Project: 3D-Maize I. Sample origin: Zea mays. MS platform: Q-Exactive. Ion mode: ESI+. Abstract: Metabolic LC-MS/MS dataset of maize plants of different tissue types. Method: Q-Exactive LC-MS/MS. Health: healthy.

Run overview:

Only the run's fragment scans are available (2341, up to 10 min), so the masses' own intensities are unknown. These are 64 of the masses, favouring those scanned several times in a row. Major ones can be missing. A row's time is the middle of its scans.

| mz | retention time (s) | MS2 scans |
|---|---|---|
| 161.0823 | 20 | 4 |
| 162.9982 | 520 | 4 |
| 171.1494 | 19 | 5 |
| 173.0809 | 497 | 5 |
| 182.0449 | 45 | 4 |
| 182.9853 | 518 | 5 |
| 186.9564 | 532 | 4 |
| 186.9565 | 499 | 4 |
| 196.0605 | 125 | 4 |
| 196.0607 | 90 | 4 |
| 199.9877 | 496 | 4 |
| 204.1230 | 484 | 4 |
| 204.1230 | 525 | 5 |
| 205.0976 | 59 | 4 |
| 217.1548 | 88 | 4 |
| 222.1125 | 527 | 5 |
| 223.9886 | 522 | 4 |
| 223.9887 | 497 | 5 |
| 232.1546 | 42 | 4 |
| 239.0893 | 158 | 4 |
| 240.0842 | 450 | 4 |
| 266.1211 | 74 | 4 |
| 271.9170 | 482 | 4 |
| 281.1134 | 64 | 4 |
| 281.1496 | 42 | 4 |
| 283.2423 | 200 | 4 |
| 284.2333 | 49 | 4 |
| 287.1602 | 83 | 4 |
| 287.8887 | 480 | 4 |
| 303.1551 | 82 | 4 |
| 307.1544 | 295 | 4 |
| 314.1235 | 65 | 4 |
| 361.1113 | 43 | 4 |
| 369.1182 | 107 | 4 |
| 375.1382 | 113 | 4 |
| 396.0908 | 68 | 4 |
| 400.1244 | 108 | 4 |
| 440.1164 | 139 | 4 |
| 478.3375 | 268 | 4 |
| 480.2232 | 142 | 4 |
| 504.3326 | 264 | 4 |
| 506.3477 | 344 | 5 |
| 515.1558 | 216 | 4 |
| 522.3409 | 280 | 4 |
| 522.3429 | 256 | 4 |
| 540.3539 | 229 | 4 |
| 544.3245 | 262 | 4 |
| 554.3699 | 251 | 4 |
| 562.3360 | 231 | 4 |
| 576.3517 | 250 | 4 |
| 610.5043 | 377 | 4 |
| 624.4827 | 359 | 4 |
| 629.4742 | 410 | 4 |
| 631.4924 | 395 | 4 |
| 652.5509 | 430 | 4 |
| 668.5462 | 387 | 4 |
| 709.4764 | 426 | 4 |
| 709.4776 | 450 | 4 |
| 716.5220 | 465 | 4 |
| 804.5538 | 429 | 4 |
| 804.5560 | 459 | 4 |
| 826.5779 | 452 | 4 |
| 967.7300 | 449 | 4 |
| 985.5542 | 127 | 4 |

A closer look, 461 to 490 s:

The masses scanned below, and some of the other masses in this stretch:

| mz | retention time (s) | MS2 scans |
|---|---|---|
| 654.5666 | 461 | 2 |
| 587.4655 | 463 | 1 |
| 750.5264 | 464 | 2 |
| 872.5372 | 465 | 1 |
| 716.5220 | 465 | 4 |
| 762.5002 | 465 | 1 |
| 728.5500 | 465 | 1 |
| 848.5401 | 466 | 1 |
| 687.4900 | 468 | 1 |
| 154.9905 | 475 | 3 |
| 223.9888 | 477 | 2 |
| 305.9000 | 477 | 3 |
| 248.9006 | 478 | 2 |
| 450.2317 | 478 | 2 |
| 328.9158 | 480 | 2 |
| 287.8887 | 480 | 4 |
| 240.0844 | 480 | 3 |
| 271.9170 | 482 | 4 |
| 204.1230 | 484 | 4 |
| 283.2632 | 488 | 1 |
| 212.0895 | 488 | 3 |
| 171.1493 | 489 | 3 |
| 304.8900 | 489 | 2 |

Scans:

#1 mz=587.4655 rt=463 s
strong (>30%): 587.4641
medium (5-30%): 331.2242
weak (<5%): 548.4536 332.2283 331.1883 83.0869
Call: Ion formula probably C35H64NaO5+. Estimated probability 0.81.
Peak formulas, by exact mass:
- 587.4641 C35H64NaO5+ (precursor)
- 331.2242 C19H32NaO3+
- 331.1883 C18H28NaO4+

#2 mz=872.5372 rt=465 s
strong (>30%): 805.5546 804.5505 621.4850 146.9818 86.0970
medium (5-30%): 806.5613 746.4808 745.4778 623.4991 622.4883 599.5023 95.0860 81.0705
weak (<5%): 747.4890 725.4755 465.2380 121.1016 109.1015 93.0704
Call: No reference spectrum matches. Formula: undetermined. By mass alone: 95.0860 C7H11+, 86.0970 C5H12N+, 81.0705 C6H9+.

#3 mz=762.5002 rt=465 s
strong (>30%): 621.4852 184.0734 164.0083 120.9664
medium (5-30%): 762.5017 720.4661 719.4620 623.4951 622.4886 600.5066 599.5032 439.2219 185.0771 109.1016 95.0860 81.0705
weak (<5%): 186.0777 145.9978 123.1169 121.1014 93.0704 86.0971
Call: Composition C41H74NNaO8P+; not identified further. Estimated probability 0.94. Likely class: Glycerophospholipids.
Peak formulas, by exact mass:
- 762.5017 C41H74NNaO8P+ (precursor)
- 719.4620 C39H69NaO8P+ (loss of C2H5N)
- 621.4852 C39H66NaO4+
- 439.2219 C21H37NaO6P+
- 164.0083 C2H8NNaO4P+
- 145.9978 C2H6NNaO3P+
- 109.1016 C8H13+
- 95.0860 C7H11+
- 93.0704 C7H9+
- 86.0971 C5H12N+
- 81.0705 C6H9+

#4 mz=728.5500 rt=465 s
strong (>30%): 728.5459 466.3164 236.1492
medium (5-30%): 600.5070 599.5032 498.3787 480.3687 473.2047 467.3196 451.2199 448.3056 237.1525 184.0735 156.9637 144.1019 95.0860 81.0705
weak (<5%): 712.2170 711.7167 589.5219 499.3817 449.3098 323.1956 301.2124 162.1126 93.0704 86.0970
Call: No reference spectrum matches. Formula: undetermined. By mass alone: 95.0860 C7H11+, 81.0705 C6H9+.

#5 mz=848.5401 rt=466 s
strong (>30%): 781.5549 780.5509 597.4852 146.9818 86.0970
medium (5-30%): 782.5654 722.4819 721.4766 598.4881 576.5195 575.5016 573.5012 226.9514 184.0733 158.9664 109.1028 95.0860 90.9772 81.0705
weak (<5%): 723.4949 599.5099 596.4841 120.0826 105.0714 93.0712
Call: Ion formula probably C45H80NNaO10P+. This ion alone may not settle the call. Estimated probability 0.83.
Peak formulas, by exact mass:
- 576.5195 C33H70NO6+
- 575.5016 C35H68NaO4+
- 146.9818 C2H5NaO4P+
- 95.0860 C7H11+
- 86.0970 C5H12N+
- 81.0705 C6H9+

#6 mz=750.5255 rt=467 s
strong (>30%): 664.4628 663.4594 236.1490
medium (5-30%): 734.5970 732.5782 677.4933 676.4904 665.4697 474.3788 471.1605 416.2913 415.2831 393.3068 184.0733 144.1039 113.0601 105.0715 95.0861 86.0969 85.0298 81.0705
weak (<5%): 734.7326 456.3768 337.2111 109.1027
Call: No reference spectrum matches. Formula: undetermined. By mass alone: 113.0601 C6H9O2+, 95.0861 C7H11+, 86.0969 C5H12N+, 81.0705 C6H9+.

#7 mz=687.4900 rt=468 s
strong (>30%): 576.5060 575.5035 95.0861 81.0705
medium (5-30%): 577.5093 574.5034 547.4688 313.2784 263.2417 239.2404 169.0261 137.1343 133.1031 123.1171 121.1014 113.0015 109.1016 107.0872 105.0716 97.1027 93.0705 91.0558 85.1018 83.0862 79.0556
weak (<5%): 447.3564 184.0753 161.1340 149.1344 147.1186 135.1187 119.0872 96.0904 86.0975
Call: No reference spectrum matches. Formula: undetermined. By mass alone: 109.1016 C8H13+, 95.0861 C7H11+, 93.0705 C7H9+, 85.1018 C6H13+, 83.0862 C6H11+, 81.0705 C6H9+.

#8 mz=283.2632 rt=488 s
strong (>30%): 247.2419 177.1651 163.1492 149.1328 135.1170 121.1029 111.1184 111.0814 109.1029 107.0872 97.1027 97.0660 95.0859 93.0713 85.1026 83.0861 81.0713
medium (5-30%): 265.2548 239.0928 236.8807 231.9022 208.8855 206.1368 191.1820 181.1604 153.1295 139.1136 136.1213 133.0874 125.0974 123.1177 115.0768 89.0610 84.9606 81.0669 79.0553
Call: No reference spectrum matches. Formula: undetermined. Mass differences fit 2 H2O to 247.2419. By mass alone: 111.0814 C7H11O+, 95.0859 C7H11+, 83.0861 C6H11+.

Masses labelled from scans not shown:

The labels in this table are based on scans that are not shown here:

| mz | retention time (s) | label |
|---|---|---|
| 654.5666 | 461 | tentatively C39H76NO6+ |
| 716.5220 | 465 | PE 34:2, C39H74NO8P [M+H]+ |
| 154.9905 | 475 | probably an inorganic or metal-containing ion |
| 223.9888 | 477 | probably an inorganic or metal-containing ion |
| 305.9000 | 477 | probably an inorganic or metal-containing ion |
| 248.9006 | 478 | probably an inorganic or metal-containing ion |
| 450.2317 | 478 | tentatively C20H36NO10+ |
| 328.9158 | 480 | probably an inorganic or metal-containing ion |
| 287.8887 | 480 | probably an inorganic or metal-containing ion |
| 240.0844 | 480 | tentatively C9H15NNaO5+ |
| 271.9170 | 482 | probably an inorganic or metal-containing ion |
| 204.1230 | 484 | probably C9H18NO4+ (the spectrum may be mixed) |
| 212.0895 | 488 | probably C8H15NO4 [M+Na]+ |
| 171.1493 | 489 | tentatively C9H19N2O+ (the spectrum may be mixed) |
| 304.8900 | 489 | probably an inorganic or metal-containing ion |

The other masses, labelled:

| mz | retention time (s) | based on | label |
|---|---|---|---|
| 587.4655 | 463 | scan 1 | tentatively C35H64NaO5+ |
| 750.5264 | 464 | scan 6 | unassigned |
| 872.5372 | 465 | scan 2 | unassigned |
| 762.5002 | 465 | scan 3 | C41H74NNaO8P+ |
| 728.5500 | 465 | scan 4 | unassigned |
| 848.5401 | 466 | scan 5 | tentatively C45H80NNaO10P+ |
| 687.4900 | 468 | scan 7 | unassigned |
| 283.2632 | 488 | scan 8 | unassigned |